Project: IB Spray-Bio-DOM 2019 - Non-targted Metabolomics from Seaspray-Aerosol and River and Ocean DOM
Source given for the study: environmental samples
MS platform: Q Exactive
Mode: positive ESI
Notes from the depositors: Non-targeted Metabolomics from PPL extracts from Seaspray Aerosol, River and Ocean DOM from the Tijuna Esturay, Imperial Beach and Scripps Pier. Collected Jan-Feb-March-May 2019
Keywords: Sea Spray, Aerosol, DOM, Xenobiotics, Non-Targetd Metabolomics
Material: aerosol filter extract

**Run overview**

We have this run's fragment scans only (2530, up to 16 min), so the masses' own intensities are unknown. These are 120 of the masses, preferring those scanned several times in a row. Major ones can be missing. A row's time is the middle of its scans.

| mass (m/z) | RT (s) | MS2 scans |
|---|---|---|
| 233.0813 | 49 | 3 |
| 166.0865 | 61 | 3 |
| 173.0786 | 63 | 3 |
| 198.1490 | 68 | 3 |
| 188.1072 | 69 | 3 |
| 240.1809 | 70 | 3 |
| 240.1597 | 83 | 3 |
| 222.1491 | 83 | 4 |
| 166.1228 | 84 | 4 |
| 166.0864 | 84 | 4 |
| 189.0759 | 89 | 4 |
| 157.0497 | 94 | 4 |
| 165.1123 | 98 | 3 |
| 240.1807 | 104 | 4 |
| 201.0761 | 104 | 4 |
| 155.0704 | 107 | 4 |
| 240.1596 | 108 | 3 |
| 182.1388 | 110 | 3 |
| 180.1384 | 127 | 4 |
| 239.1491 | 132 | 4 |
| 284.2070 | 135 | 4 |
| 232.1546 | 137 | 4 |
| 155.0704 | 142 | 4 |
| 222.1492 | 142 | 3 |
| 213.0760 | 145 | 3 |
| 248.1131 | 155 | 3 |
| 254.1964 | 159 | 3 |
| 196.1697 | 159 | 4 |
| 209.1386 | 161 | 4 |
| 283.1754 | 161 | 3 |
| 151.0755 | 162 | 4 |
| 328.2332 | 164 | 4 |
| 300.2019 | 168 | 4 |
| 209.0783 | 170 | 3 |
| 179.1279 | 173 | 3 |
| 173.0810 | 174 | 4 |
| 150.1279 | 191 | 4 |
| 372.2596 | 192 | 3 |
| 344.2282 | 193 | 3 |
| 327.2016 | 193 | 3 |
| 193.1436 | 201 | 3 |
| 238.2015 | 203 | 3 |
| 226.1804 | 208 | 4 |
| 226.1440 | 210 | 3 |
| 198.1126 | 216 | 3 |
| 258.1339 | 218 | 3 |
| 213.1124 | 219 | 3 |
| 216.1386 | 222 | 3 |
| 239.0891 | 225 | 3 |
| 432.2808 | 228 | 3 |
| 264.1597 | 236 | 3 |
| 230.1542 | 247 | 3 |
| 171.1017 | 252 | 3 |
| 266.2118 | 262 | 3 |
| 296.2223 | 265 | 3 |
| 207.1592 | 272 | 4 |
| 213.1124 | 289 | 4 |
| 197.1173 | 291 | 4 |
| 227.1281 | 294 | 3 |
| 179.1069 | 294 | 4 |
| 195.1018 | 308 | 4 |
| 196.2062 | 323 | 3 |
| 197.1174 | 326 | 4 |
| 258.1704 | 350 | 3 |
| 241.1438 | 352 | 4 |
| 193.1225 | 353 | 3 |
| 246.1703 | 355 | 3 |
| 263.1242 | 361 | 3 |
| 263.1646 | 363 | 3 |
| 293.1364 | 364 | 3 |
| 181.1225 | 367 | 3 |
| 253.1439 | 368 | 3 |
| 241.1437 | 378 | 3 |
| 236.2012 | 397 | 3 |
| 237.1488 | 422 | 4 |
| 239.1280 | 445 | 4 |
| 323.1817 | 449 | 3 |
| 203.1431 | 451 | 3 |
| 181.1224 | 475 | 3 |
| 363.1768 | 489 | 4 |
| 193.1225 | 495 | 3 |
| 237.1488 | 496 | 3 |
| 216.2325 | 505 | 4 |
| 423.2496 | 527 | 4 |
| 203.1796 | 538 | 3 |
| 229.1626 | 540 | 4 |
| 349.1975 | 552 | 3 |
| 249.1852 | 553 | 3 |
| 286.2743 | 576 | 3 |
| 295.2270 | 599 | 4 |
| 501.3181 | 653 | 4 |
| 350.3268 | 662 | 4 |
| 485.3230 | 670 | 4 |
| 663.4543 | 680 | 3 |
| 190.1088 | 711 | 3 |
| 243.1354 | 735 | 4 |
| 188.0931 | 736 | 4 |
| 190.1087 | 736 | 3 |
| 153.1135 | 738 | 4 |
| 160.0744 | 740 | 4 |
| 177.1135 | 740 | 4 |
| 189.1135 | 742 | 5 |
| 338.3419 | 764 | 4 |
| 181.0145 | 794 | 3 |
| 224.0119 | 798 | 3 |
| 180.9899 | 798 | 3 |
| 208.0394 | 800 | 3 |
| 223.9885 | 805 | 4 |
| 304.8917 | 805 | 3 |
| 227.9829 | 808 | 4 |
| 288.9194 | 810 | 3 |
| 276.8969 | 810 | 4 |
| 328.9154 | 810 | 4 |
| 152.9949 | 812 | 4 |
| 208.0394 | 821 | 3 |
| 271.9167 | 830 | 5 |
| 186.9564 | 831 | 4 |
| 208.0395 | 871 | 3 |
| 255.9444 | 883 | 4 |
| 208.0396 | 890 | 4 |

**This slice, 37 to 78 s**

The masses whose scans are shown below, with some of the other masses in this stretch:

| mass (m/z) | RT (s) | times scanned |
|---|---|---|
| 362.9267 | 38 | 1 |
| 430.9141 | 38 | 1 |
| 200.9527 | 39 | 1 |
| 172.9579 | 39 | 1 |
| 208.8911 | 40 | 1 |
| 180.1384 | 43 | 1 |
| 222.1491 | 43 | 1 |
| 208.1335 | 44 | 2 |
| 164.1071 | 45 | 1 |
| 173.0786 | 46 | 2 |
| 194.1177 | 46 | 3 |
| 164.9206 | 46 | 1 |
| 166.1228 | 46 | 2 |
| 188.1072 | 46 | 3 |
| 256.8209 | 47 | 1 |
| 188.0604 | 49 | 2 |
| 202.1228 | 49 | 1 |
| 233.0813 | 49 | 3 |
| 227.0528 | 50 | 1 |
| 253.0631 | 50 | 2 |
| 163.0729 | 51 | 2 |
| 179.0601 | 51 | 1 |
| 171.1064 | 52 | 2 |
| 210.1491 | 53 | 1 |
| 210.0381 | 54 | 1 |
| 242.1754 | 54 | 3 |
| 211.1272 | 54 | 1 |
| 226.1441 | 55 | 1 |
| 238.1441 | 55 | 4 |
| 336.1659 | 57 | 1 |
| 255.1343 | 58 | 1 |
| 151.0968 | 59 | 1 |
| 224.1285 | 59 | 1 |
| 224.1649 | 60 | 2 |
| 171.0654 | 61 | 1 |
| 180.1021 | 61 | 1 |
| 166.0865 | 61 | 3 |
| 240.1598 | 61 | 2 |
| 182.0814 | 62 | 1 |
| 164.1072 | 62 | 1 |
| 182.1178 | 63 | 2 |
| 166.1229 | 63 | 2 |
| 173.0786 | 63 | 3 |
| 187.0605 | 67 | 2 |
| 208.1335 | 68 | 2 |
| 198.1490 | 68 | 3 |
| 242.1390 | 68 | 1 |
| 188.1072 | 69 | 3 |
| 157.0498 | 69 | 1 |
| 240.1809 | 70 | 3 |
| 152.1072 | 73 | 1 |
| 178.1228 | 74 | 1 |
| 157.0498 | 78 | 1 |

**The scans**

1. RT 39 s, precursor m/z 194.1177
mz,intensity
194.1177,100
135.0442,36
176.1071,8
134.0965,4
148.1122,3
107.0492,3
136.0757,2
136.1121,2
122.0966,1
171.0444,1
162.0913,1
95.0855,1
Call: Likely formula C11H15NO2 ([M+H]+, ion C11H16NO2+).
Chance of each structure for C11H15NO2 [M+H]+: 2-phenyl-2-(propylamino)acetic acid, CCCNC(C(=O)O)c1ccccc1 13% | 2-phenyl-2-(trimethylazaniumyl)acetate, C[N+](C)(C)C(C(=O)[O-])c1ccccc1 7% | not listed 80%
Peak assignments: 107.0492 C7H7O+ | 134.0965 C9H12N+ | 135.0442 C8H7O2+ | 136.0757 C8H10NO+ | 136.1121 C9H14N+ | 148.1122 C10H14N+ | 176.1071 C11H14NO+ | 194.1177 C11H16NO2+ precursor

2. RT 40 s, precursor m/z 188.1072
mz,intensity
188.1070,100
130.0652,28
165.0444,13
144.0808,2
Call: Likely formula C12H13NO ([M+H]+, ion C12H14NO+).
Peak assignments: 130.0652 C9H8N+ | 144.0808 C10H10N+ | 188.1070 C12H14NO+ precursor

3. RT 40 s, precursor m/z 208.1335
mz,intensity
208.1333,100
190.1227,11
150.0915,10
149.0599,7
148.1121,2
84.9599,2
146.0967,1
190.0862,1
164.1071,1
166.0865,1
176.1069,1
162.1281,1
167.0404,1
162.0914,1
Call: Composition C12H18NO2+; not identified further.
Peak assignments: 146.0967 C10H12N+ | 148.1121 C10H14N+ | 149.0599 C9H9O2+ | 150.0915 C9H12NO+ | 162.0914 C10H12NO+ | 162.1281 C11H16N+ | 164.1071 C10H14NO+ | 166.0865 C9H12NO2+ | 176.1069 C11H14NO+ | 190.1227 C12H16NO+ | 208.1333 C12H18NO2+ precursor

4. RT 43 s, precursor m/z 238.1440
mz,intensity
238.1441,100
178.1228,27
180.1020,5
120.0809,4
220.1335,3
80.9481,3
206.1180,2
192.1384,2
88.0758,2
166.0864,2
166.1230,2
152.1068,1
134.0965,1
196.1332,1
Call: Composition C13H20NO3+; not identified further.
Peak assignments: 88.0758 C4H10NO+ | 120.0809 C8H10N+ | 152.1068 C9H14NO+ | 166.0864 C9H12NO2+ | 166.1230 C10H16NO+ | 178.1228 C11H16NO+ | 180.1020 C10H14NO2+ | 192.1384 C12H18NO+ | 206.1180 C12H16NO2+ | 220.1335 C13H18NO2+ | 238.1441 C13H20NO3+ precursor

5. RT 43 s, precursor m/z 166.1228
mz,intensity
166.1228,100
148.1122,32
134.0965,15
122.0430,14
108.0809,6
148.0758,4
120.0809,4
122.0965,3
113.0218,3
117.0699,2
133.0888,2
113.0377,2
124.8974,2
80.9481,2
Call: Composition C10H16NO+; not identified further.
Peak assignments: 108.0809 C7H10N+ | 117.0699 C9H9+ | 120.0809 C8H10N+ | 122.0965 C8H12N+ | 134.0965 C9H12N+ | 148.1122 C10H14N+ | 166.1228 C10H16NO+ precursor

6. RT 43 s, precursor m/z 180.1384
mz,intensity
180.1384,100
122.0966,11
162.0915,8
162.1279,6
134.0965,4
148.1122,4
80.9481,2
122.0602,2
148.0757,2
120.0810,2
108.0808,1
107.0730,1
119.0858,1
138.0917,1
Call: Composition C11H18NO+; not identified further.
Peak assignments: 108.0808 C7H10N+ | 119.0858 C9H11+ | 120.0810 C8H10N+ | 122.0602 C7H8NO+ | 122.0966 C8H12N+ | 134.0965 C9H12N+ | 138.0917 C8H12NO+ | 148.1122 C10H14N+ | 162.1279 C11H16N+ | 180.1384 C11H18NO+ precursor

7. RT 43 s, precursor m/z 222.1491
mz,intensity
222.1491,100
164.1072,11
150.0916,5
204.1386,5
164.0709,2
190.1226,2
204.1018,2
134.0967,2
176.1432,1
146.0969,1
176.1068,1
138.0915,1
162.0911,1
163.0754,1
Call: Composition C13H20NO2+; not identified further.
Peak assignments: 134.0967 C9H12N+ | 138.0915 C8H12NO+ | 146.0969 C10H12N+ | 150.0916 C9H12NO+ | 162.0911 C10H12NO+ | 163.0754 C10H11O2+ | 164.0709 C9H10NO2+ | 164.1072 C10H14NO+ | 176.1068 C11H14NO+ | 176.1432 C12H18N+ | 190.1226 C12H16NO+ | 204.1386 C13H18NO+ | 222.1491 C13H20NO2+ precursor

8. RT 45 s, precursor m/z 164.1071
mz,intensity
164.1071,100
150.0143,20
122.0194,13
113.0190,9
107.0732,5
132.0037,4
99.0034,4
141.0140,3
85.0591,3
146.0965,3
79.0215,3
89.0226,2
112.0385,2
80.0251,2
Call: Tentative composition C10H14NO+.

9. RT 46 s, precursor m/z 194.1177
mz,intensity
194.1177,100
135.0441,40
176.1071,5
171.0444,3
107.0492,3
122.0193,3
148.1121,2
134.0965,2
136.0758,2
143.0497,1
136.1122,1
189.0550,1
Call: Likely formula C11H15NO2 ([M+H]+, ion C11H16NO2+).
Chance of each structure for C11H15NO2 [M+H]+: 2-phenyl-2-(propylamino)acetic acid, CCCNC(C(=O)O)c1ccccc1 13% | 2-phenyl-2-(trimethylazaniumyl)acetate, C[N+](C)(C)C(C(=O)[O-])c1ccccc1 7% | not listed 80%
Peak assignments: 107.0492 C7H7O+ | 134.0965 C9H12N+ | 135.0441 C8H7O2+ | 148.1121 C10H14N+ | 176.1071 C11H14NO+ | 194.1177 C11H16NO2+ precursor

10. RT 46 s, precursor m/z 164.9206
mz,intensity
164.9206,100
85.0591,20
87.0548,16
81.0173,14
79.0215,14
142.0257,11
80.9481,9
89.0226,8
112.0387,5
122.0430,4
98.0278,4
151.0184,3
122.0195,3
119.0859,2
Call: Formula: undetermined. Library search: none.

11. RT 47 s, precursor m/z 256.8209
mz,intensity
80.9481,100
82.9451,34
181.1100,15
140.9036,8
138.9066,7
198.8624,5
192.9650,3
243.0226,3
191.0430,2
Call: Reads as inorganic or metal-containing ion.

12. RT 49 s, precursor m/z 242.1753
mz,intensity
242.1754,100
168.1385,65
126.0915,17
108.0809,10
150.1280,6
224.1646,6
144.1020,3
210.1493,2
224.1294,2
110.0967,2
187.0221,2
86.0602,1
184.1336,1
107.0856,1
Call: Likely formula C13H23NO3 ([M+H]+, ion C13H24NO3+).
Peak assignments: 108.0809 C7H10N+ | 126.0915 C7H12NO+ | 144.1020 C7H14NO2+ | 150.1280 C10H16N+ | 168.1385 C10H18NO+ | 224.1646 C13H22NO2+ | 242.1754 C13H24NO3+ precursor

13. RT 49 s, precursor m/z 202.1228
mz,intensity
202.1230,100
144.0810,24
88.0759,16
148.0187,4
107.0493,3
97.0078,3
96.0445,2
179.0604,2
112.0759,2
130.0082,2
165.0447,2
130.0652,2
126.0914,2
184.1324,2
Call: Tentative composition C13H16NO+.
Peak assignments: 88.0759 C4H10NO+ | 96.0445 C5H6NO+ | 107.0493 C7H7O+ | 112.0759 C6H10NO+ | 126.0914 C7H12NO+ | 130.0652 C9H8N+ | 144.0810 C10H10N+ | 202.1230 C13H16NO+ precursor

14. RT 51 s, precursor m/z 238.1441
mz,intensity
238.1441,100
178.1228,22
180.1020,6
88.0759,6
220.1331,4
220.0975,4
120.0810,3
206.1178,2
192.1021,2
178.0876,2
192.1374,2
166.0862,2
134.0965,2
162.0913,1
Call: Composition C13H20NO3+; not identified further.
Peak assignments: 88.0759 C4H10NO+ | 120.0810 C8H10N+ | 134.0965 C9H12N+ | 162.0913 C10H12NO+ | 166.0862 C9H12NO2+ | 178.1228 C11H16NO+ | 180.1020 C10H14NO2+ | 192.1021 C11H14NO2+ | 206.1178 C12H16NO2+ | 220.1331 C13H18NO2+ | 238.1441 C13H20NO3+ precursor

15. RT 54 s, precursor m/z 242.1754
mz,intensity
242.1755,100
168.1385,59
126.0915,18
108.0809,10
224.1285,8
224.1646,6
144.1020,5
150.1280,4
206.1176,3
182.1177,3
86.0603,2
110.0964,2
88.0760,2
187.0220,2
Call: Likely formula C13H23NO3 ([M+H]+, ion C13H24NO3+).
Peak assignments: 108.0809 C7H10N+ | 126.0915 C7H12NO+ | 144.1020 C7H14NO2+ | 150.1280 C10H16N+ | 168.1385 C10H18NO+ | 182.1177 C10H16NO2+ | 224.1646 C13H22NO2+ | 242.1755 C13H24NO3+ precursor

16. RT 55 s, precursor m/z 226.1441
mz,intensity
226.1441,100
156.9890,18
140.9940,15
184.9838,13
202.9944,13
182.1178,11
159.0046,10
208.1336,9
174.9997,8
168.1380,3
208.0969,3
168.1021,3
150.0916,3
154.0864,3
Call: Tentative composition C12H20NO3+.

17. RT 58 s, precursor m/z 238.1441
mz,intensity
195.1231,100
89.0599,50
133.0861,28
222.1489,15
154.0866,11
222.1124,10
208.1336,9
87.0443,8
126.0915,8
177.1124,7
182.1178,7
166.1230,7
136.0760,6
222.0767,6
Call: Composition C13H20NO3+; not identified further. This scan alone may not settle the call.

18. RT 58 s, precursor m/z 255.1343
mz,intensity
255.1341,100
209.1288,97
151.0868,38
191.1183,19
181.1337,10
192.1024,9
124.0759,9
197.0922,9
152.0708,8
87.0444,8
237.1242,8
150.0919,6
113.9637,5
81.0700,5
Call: Likely formula C12H18N2O4 ([M+H]+, ion C12H19N2O4+).
Peak assignments: 81.0700 C6H9+ | 87.0444 C4H7O2+ | 124.0759 C7H10NO+ | 150.0919 C9H12NO+ | 151.0868 C8H11N2O+ | 152.0708 C8H10NO2+ | 181.1337 C10H17N2O+ | 191.1183 C11H15N2O+ | 192.1024 C11H14NO2+ | 197.0922 C9H13N2O3+ | 209.1288 C11H17N2O2+ | 237.1242 C12H17N2O3+ | 255.1341 C12H19N2O4+ precursor

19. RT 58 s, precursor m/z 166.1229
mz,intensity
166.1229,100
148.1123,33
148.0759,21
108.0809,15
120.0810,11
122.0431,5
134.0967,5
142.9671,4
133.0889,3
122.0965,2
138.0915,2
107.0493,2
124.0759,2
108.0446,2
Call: Composition C10H16NO+; not identified further.
Peak assignments: 107.0493 C7H7O+ | 108.0446 C6H6NO+ | 108.0809 C7H10N+ | 120.0810 C8H10N+ | 122.0965 C8H12N+ | 124.0759 C7H10NO+ | 134.0967 C9H12N+ | 138.0915 C8H12NO+ | 148.1123 C10H14N+ | 166.1229 C10H16NO+ precursor

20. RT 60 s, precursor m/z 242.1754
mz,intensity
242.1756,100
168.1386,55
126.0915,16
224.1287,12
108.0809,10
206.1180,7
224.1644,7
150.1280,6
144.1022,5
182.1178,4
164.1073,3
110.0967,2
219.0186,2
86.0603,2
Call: Likely formula C13H23NO3 ([M+H]+, ion C13H24NO3+).
Peak assignments: 108.0809 C7H10N+ | 126.0915 C7H12NO+ | 144.1022 C7H14NO2+ | 150.1280 C10H16N+ | 164.1073 C10H14NO+ | 168.1386 C10H18NO+ | 182.1178 C10H16NO2+ | 224.1644 C13H22NO2+ | 242.1756 C13H24NO3+ precursor

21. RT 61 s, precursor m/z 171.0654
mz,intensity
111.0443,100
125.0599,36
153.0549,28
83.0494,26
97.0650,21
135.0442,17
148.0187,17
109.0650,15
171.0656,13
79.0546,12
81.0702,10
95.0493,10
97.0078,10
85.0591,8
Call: Composition C8H11O4+; not identified further.
Peak assignments: 79.0546 C6H7+ | 81.0702 C6H9+ | 83.0494 C5H7O+ | 95.0493 C6H7O+ | 97.0650 C6H9O+ | 109.0650 C7H9O+ | 111.0443 C6H7O2+ | 125.0599 C7H9O2+ | 135.0442 C8H7O2+ | 153.0549 C8H9O3+ | 171.0656 C8H11O4+ precursor

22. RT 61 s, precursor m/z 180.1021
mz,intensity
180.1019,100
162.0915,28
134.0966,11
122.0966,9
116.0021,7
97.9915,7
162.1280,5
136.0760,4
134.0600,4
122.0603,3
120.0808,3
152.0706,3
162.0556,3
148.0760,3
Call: Composition C10H14NO2+; not identified further.
Peak assignments: 120.0808 C8H10N+ | 122.0603 C7H8NO+ | 122.0966 C8H12N+ | 134.0600 C8H8NO+ | 134.0966 C9H12N+ | 136.0760 C8H10NO+ | 148.0760 C9H10NO+ | 152.0706 C8H10NO2+ | 162.0915 C10H12NO+ | 180.1019 C10H14NO2+ precursor

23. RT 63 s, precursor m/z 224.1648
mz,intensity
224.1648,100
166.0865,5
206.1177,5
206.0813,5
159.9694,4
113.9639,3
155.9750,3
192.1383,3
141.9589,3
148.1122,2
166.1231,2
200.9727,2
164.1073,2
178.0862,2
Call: Tentative composition C13H22NO2+. Another ion of the same compound would help confirm this.

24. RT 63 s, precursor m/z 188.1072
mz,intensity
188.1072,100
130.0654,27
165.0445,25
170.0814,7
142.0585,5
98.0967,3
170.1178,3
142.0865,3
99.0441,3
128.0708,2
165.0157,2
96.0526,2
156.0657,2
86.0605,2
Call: Tentative composition C12H14NO+.

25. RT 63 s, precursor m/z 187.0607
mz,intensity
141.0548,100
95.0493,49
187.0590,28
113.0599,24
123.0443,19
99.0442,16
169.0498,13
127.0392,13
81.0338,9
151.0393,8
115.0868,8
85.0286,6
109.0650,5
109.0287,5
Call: Composition C8H11O5+; not identified further.
Peak assignments: 81.0338 C5H5O+ | 85.0286 C4H5O2+ | 95.0493 C6H7O+ | 99.0442 C5H7O2+ | 109.0287 C6H5O2+ | 109.0650 C7H9O+ | 113.0599 C6H9O2+ | 123.0443 C7H7O2+ | 127.0392 C6H7O3+ | 141.0548 C7H9O3+ | 151.0393 C8H7O3+ | 169.0498 C8H9O4+ | 187.0590 C8H11O5+ precursor

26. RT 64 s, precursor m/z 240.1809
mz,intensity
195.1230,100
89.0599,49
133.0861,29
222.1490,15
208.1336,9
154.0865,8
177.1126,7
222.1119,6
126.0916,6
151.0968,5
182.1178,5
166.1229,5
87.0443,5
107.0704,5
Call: Likely formula C10H22O5 ([M+NH4]+, ion C10H26NO5+). Class: Organooxygen compounds.
Chance of each structure for C10H22O5 [M+NH4]+: 3,6,9,12-Tetraoxatetradecan-1-ol, CCOCCOCCOCCOCCO 43% | not listed 57%
Peak assignments: 87.0443 C4H7O2+ | 89.0599 C4H9O2+ | 107.0704 C4H11O3+ | 151.0968 C6H15O4+ | 177.1126 C8H17O4+ | 195.1230 C8H19O5+

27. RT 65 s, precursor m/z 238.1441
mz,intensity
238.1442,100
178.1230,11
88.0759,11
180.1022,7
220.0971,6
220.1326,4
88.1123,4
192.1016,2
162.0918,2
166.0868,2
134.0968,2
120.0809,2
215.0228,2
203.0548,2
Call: Composition C13H20NO3+; not identified further.
Peak assignments: 88.0759 C4H10NO+ | 88.1123 C5H14N+ | 120.0809 C8H10N+ | 134.0968 C9H12N+ | 162.0918 C10H12NO+ | 166.0868 C9H12NO2+ | 178.1230 C11H16NO+ | 180.1022 C10H14NO2+ | 192.1016 C11H14NO2+ | 220.1326 C13H18NO2+ | 238.1442 C13H20NO3+ precursor

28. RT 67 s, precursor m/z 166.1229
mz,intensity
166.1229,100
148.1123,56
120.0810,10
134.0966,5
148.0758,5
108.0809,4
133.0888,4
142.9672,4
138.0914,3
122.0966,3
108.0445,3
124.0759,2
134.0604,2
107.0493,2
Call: Composition C10H16NO+; not identified further.
Peak assignments: 108.0445 C6H6NO+ | 108.0809 C7H10N+ | 120.0810 C8H10N+ | 122.0966 C8H12N+ | 124.0759 C7H10NO+ | 134.0966 C9H12N+ | 138.0914 C8H12NO+ | 148.1123 C10H14N+ | 166.1229 C10H16NO+ precursor

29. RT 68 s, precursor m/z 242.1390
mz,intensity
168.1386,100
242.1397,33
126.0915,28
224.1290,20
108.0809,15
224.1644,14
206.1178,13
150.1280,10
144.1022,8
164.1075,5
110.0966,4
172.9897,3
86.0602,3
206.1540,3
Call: Likely formula C12H19NO4 ([M+H]+, ion C12H20NO4+).
Peak assignments: 108.0809 C7H10N+ | 126.0915 C7H12NO+ | 144.1022 C7H14NO2+ | 150.1280 C10H16N+ | 164.1075 C10H14NO+ | 168.1386 C10H18NO+ | 206.1178 C12H16NO2+ | 224.1290 C12H18NO3+ | 242.1397 C12H20NO4+ precursor

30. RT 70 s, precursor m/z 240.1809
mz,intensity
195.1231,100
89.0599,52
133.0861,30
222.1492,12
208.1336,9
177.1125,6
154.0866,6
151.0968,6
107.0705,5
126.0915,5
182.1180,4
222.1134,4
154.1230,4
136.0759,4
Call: Likely formula C10H22O5 ([M+NH4]+, ion C10H26NO5+). Class: Organooxygen compounds.
Chance of each structure for C10H22O5 [M+NH4]+: 3,6,9,12-Tetraoxatetradecan-1-ol, CCOCCOCCOCCOCCO 43% | not listed 57%
Peak assignments: 89.0599 C4H9O2+ | 107.0705 C4H11O3+ | 151.0968 C6H15O4+ | 177.1125 C8H17O4+ | 195.1231 C8H19O5+

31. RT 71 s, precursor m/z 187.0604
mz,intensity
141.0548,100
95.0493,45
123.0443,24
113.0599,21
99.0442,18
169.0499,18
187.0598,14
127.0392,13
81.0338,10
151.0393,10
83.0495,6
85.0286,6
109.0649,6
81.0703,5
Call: Composition C8H11O5+; not identified further.
Peak assignments: 81.0338 C5H5O+ | 81.0703 C6H9+ | 83.0495 C5H7O+ | 85.0286 C4H5O2+ | 95.0493 C6H7O+ | 99.0442 C5H7O2+ | 109.0649 C7H9O+ | 113.0599 C6H9O2+ | 123.0443 C7H7O2+ | 127.0392 C6H7O3+ | 141.0548 C7H9O3+ | 151.0393 C8H7O3+ | 169.0499 C8H9O4+ | 187.0598 C8H11O5+ precursor

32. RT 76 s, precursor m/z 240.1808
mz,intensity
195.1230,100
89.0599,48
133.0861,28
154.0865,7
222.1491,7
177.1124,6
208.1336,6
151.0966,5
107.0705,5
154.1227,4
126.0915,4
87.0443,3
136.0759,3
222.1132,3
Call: Likely formula C10H22O5 ([M+NH4]+, ion C10H26NO5+).
Chance of each structure for C10H22O5 [M+NH4]+: 3,6,9,12-Tetraoxatetradecan-1-ol, CCOCCOCCOCCOCCO 43% | not listed 57%
Peak assignments: 89.0599 C4H9O2+ | 107.0705 C4H11O3+ | 151.0966 C6H15O4+ | 154.1227 C9H16NO+ | 177.1124 C8H17O4+ | 195.1230 C8H19O5+

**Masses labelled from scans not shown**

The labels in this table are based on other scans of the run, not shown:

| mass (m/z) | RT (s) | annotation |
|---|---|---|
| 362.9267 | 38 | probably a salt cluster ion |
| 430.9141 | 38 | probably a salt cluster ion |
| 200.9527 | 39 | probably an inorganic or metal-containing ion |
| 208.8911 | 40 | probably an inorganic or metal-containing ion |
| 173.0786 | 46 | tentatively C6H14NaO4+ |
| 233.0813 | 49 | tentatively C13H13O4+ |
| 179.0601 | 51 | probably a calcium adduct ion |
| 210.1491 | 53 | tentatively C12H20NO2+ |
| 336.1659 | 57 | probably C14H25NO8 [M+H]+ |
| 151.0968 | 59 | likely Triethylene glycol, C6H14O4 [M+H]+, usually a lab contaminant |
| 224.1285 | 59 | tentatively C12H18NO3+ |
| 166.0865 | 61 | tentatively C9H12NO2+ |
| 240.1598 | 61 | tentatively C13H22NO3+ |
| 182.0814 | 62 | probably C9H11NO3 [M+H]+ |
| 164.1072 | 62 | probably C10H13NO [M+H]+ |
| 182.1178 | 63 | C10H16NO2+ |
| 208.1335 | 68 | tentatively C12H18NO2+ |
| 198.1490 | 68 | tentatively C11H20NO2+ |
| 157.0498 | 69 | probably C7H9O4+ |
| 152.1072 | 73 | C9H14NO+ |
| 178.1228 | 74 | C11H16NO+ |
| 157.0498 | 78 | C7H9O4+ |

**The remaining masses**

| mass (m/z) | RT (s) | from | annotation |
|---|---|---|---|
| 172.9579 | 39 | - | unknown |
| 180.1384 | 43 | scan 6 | C11H18NO+ |
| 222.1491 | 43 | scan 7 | C13H20NO2+ |
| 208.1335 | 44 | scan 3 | C12H18NO2+ |
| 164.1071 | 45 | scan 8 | tentatively C10H14NO+ |
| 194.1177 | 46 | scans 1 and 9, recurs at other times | probably C11H15NO2 [M+H]+ (perhaps background, or a peak's tail) |
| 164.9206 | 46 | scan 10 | unknown |
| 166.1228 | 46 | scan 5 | C10H16NO+ |
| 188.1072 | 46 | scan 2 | probably C12H13NO [M+H]+ |
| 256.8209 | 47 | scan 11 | probably an inorganic or metal-containing ion |
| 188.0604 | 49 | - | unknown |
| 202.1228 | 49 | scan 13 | tentatively C13H16NO+ |
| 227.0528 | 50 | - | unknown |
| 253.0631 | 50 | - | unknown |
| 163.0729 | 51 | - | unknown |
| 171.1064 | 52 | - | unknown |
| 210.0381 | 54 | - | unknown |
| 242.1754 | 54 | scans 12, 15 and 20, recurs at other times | probably C13H23NO3 [M+H]+ (perhaps background, or a peak's tail) |
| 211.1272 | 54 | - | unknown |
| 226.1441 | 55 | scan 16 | tentatively C12H20NO3+ |
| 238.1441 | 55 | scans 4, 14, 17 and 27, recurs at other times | C13H20NO3+ (perhaps background, or a peak's tail) |
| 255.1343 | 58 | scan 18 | probably C12H18N2O4 [M+H]+ |
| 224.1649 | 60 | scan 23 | tentatively C13H22NO2+ |
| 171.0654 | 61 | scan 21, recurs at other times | C8H11O4+ (perhaps background, or a peak's tail) |
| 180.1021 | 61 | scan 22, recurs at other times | C10H14NO2+ (perhaps background, or a peak's tail) |
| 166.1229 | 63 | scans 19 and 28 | C10H16NO+ |
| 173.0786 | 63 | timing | probably [M+Na]+ of the molecule that gives 151.0968 (likely Triethylene glycol), usually a lab contaminant |
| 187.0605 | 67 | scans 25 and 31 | C8H11O5+ |
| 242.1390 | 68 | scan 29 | probably C12H19NO4 [M+H]+ |
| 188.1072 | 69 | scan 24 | tentatively C12H14NO+ |
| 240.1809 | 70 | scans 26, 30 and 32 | probably C10H22O5 [M+NH4]+ |

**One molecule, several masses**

- At 59 s, 2 masses probably come from one molecule, likely Triethylene glycol (C6H14O4), usually a lab contaminant: 151.0968 [M+H]+ and 173.0786 [M+Na]+.